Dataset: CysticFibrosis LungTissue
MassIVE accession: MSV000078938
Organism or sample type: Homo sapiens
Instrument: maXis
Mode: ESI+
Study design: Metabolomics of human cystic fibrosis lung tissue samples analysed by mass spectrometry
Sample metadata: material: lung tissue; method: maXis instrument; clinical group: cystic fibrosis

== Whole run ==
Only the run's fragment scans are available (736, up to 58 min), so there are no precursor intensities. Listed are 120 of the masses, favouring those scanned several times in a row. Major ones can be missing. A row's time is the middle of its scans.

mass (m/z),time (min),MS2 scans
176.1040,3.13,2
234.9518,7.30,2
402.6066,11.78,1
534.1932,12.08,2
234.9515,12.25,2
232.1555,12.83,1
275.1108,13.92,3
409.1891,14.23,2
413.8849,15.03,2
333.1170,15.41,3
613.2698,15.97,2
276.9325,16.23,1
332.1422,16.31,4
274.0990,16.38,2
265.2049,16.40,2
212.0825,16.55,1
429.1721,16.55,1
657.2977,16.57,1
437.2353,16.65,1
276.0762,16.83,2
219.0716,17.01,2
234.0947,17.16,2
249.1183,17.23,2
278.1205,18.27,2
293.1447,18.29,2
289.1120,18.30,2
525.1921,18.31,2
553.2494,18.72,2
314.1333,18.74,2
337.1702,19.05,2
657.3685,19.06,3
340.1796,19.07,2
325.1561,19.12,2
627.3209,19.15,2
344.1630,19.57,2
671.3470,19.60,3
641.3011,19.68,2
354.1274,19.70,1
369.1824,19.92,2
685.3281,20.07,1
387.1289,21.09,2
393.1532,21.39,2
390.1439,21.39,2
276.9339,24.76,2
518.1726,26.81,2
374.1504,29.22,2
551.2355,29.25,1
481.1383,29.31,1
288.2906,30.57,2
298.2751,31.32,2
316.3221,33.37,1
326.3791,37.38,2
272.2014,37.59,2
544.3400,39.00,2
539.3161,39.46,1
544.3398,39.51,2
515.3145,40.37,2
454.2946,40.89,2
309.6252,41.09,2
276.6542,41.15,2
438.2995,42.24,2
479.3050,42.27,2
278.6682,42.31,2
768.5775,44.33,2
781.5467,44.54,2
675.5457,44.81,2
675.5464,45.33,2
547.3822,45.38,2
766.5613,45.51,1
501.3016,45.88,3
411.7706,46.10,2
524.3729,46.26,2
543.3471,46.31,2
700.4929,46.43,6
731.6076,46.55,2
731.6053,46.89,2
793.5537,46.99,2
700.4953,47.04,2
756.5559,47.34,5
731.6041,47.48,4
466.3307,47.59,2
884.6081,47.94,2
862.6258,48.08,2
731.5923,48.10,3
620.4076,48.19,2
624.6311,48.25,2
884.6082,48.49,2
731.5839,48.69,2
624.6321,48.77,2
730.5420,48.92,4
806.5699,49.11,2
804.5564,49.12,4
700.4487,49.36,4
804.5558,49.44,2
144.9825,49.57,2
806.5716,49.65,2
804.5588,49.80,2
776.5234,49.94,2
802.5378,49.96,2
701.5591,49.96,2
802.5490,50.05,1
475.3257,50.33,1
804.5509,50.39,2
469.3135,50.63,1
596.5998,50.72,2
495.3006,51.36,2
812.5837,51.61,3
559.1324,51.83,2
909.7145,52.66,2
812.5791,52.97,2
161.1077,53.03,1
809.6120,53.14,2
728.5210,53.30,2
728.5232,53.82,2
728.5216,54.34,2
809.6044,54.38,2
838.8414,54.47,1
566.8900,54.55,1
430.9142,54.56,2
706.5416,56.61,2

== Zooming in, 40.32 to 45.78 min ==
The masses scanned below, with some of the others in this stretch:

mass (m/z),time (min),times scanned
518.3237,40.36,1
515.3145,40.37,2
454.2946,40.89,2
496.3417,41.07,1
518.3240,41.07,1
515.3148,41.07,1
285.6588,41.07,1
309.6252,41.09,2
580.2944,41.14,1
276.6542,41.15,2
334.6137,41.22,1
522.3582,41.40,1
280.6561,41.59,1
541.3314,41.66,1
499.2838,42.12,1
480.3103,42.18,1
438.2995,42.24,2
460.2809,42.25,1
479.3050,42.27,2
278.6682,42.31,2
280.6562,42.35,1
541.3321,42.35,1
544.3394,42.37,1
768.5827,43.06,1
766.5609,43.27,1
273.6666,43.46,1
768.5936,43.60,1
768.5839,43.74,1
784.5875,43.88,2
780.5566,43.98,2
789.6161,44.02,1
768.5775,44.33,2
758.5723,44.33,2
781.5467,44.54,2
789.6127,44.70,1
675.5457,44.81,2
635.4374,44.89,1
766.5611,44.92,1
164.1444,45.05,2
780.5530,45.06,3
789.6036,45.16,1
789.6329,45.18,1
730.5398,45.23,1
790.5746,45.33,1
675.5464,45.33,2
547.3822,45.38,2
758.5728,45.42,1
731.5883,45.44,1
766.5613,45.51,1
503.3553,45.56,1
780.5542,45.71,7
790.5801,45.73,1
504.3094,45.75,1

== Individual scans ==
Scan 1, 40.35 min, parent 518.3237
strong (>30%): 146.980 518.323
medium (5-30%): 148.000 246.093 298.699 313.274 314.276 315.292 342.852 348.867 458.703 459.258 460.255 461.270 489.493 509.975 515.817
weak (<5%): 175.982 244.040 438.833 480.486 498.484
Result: Ion formula probably C24H50NNaO7P+.

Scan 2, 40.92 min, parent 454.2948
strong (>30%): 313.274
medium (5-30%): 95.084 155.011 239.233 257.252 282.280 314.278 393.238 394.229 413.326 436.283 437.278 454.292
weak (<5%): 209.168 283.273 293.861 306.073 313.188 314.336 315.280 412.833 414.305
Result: C21H45NO7P+; most likely C21H44NO7P as [M+H]+. No structure assigned. Estimated probability 0.93. Class: Glycerophospholipids.
Peak assignments: 95.084 C7H11+; 155.011 C3H8O5P+; 282.280 C18H36NO+; 313.274 C19H37O3+; 393.238 C19H38O6P+; 436.283 C21H43NO6P+; 454.292 C21H45NO7P+ precursor

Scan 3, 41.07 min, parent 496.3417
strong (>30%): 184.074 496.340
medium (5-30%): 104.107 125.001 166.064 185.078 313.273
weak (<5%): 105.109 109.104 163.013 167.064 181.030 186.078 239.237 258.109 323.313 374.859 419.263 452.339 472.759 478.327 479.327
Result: The ion is C24H51NO7P+. Estimated probability 0.99. Class: Glycerophospholipids.
Peak assignments: 104.107 C5H14NO+; 125.001 C2H6O4P+; 313.273 C19H37O3+; 478.327 C24H49NO6P+; 496.340 C24H51NO7P+ precursor

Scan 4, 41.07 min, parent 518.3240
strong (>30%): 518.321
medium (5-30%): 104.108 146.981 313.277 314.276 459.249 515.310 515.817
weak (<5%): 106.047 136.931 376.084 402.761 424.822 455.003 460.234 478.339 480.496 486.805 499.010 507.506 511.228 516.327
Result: A weak lead: LPC 16:0, C24H50NO7P, [M+Na]+.

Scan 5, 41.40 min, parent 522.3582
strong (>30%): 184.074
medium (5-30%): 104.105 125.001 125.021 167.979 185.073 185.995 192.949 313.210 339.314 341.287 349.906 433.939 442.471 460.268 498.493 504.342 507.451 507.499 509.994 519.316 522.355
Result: The ion is C26H53NO7P+. Estimated probability 0.93. Class: Glycerophospholipids.
Peak assignments: 125.001 C2H6O4P+; 185.995 C6H5NO4P+; 341.287 C24H37O+; 504.342 C26H51NO6P+; 522.355 C26H53NO7P+ precursor

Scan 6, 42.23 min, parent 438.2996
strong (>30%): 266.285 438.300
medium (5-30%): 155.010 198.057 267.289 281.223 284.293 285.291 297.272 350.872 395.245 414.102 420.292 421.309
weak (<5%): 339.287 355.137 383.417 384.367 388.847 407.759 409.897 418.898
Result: A weak lead: LPE O-16:1, C21H44NO6P, [M+H]+. Estimated probability 0.58.
Peak assignments: 155.010 C3H8O5P+; 266.285 C18H36N+; 281.223 C14H34O3P+; 284.293 C18H38NO+; 339.287 C21H39O3+; 420.292 C21H43NO5P+; 438.300 C21H45NO6P+ precursor

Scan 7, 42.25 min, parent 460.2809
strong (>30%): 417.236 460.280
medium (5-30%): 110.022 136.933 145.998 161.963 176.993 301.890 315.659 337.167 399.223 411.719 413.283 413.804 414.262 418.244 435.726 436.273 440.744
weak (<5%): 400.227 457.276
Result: Comes out with scan 6, and the two masses fit one molecule, C21H44NO6P, as [M+H]+ there and [M+Na]+ here. A weak lead: LPE O-16:1, C21H44NO6P, [M+Na]+. Estimated probability 0.51.
Peak assignments: 145.998 C2H6NNaO3P+; 399.223 C19H37NaO5P+; 417.236 C19H39NaO6P+; 460.280 C21H44NNaO6P+ precursor

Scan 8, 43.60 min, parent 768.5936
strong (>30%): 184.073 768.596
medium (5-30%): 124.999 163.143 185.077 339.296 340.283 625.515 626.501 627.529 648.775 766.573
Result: Probably PC O-36:4, C44H82NO7P, as [M+H]+. This scan alone may not settle the call. Estimated probability 0.77.
Peak assignments: 124.999 C2H6O4P+; 184.073 C5H15NO4P+; 340.283 C20H38NO3+; 768.596 C44H83NO7P+ precursor

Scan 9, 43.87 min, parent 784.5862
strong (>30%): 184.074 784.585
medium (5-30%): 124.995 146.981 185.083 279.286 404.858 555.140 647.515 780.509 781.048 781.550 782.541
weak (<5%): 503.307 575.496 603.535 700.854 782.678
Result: C44H83NO8P+; most likely C44H82NO8P as [M+H]+. No structure assigned. Estimated probability 0.79.
Peak assignments: 185.083 C9H13O4+; 603.535 C39H71O4+; 647.515 C40H72O4P+; 784.585 C44H83NO8P+ precursor

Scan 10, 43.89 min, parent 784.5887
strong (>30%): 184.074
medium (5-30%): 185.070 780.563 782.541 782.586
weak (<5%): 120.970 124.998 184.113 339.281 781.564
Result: C44H83NO8P+; most likely C44H82NO8P as [M+H]+. No structure assigned. Estimated probability 0.78.
Peak assignments: 120.970 C2H2O4P+; 184.113 C13H14N+

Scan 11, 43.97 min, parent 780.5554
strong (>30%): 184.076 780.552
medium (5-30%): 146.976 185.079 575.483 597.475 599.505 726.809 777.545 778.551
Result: C44H79NO8P+; most likely C44H78NO8P as [M+H]+. No structure assigned. Estimated probability 0.87. Class: Glycerophospholipids.
Peak assignments: 599.505 C39H67O4+; 780.552 C44H79NO8P+ precursor

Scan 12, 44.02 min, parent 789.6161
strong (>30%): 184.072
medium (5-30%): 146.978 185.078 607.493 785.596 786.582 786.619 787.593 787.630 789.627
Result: Ion formula probably C43H86N2O8P+.
Peak assignments: 184.072 C5H15NO4P+

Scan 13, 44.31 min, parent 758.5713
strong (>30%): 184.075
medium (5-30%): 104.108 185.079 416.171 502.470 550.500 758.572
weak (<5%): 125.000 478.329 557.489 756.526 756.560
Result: A weak lead: PC 34:2, C42H80NO8P, [M+H]+. Estimated probability 0.58.
Peak assignments: 104.108 C5H14NO+; 478.329 C24H49NO6P+; 550.500 C31H69NO4P+; 557.489 C37H65O3+; 758.572 C42H81NO8P+ precursor

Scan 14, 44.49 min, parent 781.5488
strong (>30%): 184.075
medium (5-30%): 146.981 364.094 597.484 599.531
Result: Ion formula probably C43H78N2O8P+. Estimated probability 0.81.

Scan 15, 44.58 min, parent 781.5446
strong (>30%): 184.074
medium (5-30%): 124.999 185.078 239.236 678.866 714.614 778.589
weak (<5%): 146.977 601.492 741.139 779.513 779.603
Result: Ion formula probably C43H78N2O8P+. This scan alone may not settle the call. Estimated probability 0.72.
Peak assignments: 239.236 C16H31O+

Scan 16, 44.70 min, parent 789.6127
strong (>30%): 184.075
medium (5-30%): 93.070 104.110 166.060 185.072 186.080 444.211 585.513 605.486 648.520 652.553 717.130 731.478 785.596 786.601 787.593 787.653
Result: C43H86N2O8P+; most likely C43H82NO8P as [M+NH4]+. No structure assigned. Estimated probability 0.77.
Peak assignments: 93.070 C7H9+

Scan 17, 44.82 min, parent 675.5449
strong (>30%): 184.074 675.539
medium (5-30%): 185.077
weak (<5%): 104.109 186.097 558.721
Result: C37H76N2O6P+; most likely C37H75N2O6P as [M+H]+. No structure assigned. Estimated probability 0.91. Class: Sphingolipids.
Peak assignments: 104.109 C5H14NO+; 675.539 C37H76N2O6P+ precursor

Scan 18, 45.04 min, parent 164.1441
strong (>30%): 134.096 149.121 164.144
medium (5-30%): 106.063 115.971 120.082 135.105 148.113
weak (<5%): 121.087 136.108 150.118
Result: C11H18N+; most likely C11H17N as [M+H]+. No structure assigned. Estimated probability 0.73.
Peak assignments: 120.082 C8H10N+; 134.096 C9H12N+; 148.113 C10H14N+; 164.144 C11H18N+ precursor

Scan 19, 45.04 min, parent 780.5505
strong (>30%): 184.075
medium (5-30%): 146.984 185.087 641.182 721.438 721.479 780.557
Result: C44H79NO8P+; most likely C44H78NO8P as [M+H]+. No structure assigned. This scan alone may not settle the call. Estimated probability 0.73.
Peak assignments: 146.984 C4H4O4P+; 721.479 C41H70O8P+; 780.557 C44H79NO8P+ precursor

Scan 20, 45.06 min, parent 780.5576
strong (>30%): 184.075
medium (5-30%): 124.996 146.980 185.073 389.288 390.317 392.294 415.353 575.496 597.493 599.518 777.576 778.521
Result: C44H79NO8P+; most likely C44H78NO8P as [M+H]+. No structure assigned. Estimated probability 0.85. Class: Glycerophospholipids.

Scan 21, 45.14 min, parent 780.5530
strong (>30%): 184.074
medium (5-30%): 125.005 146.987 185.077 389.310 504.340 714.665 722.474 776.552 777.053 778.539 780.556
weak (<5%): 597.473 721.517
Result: C44H79NO8P+; most likely C44H78NO8P as [M+H]+. No structure assigned. Estimated probability 0.81. Class: Glycerophospholipids.
Peak assignments: 504.340 C26H51NO6P+; 721.517 C42H74O7P+; 722.474 C40H69NO8P+; 780.556 C44H79NO8P+ precursor

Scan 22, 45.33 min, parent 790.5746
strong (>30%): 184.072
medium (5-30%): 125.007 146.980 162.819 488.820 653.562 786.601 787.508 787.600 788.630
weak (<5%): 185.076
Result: C46H81NO7P+; most likely C46H80NO7P as [M+H]+. No structure assigned. Estimated probability 0.83.
Peak assignments: 184.072 C5H15NO4P+; 653.562 C40H78O4P+

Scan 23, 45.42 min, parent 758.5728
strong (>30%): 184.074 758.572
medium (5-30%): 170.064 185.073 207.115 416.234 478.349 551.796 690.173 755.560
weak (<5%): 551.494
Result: C42H81NO8P+; most likely C42H80NO8P as [M+H]+. No structure assigned. Estimated probability 0.86.
Peak assignments: 478.349 C28H48NO5+; 758.572 C42H81NO8P+ precursor

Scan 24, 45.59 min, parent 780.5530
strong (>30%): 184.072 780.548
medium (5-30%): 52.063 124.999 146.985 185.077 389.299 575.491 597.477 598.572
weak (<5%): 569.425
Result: C44H79NO8P+; most likely C44H78NO8P as [M+H]+. No structure assigned. Estimated probability 0.83. Class: Glycerophospholipids. This scan alone may not settle the call.
Peak assignments: 124.999 C2H6O4P+; 146.985 C4H4O4P+; 184.072 C5H15NO4P+; 780.548 C44H79NO8P+ precursor

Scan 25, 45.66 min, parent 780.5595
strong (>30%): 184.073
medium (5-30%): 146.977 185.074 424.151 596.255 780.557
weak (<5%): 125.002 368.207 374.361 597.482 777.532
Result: C44H79NO8P+; most likely C44H78NO8P as [M+H]+. No structure assigned. This scan alone may not settle the call. Estimated probability 0.76.
Peak assignments: 184.073 C5H15NO4P+; 374.361 C22H48NO3+; 780.557 C44H79NO8P+ precursor

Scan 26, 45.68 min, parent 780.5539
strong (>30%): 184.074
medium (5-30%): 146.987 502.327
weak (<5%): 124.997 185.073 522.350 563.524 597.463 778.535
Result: C44H79NO8P+; most likely C44H78NO8P as [M+H]+. No structure assigned. Estimated probability 0.79. Class: Glycerophospholipids. This scan alone may not settle the call.
Peak assignments: 502.327 C26H49NO6P+

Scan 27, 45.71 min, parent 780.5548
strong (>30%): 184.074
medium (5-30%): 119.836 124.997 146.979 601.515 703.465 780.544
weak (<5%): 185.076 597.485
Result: C44H79NO8P+; most likely C44H78NO8P as [M+H]+. No structure assigned. Estimated probability 0.84. Class: Glycerophospholipids. This scan alone may not settle the call.
Peak assignments: 703.465 C41H68O7P+

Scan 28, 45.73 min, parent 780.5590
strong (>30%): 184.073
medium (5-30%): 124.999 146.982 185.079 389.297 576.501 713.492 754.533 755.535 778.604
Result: C44H79NO8P+; most likely C44H78NO8P as [M+H]+. No structure assigned. Estimated probability 0.93. Class: Glycerophospholipids.
Peak assignments: 124.999 C2H6O4P+; 184.073 C5H15NO4P+; 576.501 C36H66NO4+; 713.492 C43H70O6P+; 754.533 C42H77NO8P+

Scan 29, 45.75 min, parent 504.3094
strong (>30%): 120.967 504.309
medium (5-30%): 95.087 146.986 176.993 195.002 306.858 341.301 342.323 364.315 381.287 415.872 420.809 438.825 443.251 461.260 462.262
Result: A weak lead: LPE 18:0, C23H48NO7P, [M+Na]+. Estimated probability 0.52.
Peak assignments: 95.087 C7H11+; 120.967 C2H2O4P+; 146.986 C4H4O4P+; 195.002 C3H9NaO6P+; 341.301 C21H41O3+; 364.315 C21H43NNaO2+; 443.251 C21H41NaO6P+; 461.260 C21H43NaO7P+; 462.262 C20H42NNaO7P+; 504.309 C23H48NNaO7P+ precursor

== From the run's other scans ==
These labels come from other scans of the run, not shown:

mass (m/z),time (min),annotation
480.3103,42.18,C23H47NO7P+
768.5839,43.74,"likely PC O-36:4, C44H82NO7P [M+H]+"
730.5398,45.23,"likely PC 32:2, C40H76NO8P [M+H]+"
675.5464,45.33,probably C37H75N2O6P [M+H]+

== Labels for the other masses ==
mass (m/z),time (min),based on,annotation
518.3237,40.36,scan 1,tentatively C24H50NNaO7P+
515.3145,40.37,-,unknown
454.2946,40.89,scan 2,probably C21H44NO7P [M+H]+
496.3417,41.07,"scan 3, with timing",probably [M+H]+ of the molecule that gives 518.3240 (tentatively LPC 16:0)
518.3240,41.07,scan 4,"tentatively LPC 16:0, C24H50NO7P [M+Na]+"
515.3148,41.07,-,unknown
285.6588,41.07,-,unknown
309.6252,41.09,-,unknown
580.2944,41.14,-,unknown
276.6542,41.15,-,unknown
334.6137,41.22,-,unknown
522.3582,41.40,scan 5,C26H53NO7P+
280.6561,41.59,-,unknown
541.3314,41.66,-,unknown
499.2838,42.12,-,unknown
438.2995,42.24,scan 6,"tentatively LPE O-16:1, C21H44NO6P [M+H]+"
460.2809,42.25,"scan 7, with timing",probably [M+Na]+ of the molecule that gives 438.2995 (tentatively LPE O-16:1)
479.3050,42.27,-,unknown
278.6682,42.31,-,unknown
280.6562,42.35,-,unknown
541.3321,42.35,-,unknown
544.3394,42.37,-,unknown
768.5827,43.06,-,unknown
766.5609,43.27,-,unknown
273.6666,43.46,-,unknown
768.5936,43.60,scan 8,"likely PC O-36:4, C44H82NO7P [M+H]+"
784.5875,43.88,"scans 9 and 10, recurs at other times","probably C44H82NO8P [M+H]+ (perhaps background, or a peak's tail)"
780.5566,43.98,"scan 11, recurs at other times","probably C44H78NO8P [M+H]+ (perhaps background, or a peak's tail)"
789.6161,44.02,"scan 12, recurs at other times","tentatively C43H86N2O8P+ (perhaps background, or a peak's tail)"
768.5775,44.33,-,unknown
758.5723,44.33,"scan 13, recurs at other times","tentatively PC 34:2, C42H80NO8P [M+H]+ (perhaps background, or a peak's tail)"
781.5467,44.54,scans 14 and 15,tentatively C43H78N2O8P+
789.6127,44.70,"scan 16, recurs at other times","probably C43H82NO8P [M+NH4]+ (perhaps background, or a peak's tail)"
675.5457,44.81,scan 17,probably C37H75N2O6P [M+H]+
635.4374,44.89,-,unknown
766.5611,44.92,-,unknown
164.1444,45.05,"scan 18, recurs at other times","probably C11H17N [M+H]+ (perhaps background, or a peak's tail)"
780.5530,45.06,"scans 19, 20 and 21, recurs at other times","probably C44H78NO8P [M+H]+ (perhaps background, or a peak's tail)"
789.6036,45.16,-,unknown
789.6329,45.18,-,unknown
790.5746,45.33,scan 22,probably C46H80NO7P [M+H]+
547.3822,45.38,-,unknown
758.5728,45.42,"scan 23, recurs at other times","probably C42H80NO8P [M+H]+ (perhaps background, or a peak's tail)"
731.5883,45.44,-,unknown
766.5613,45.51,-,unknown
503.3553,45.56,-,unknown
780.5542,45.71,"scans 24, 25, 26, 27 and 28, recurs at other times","probably C44H78NO8P [M+H]+ (perhaps background, or a peak's tail)"
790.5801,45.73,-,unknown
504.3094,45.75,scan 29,"tentatively LPE 18:0, C23H48NO7P [M+Na]+"

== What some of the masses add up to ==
- At 41.07 min, 2 masses probably come from one molecule, tentatively LPC 16:0 (C24H50NO7P): 518.3240 [M+Na]+ and 496.3417 [M+H]+.
- At 42.24 min, 2 masses probably come from one molecule, tentatively LPE O-16:1 (C21H44NO6P): 438.2995 [M+H]+ and 460.2809 [M+Na]+.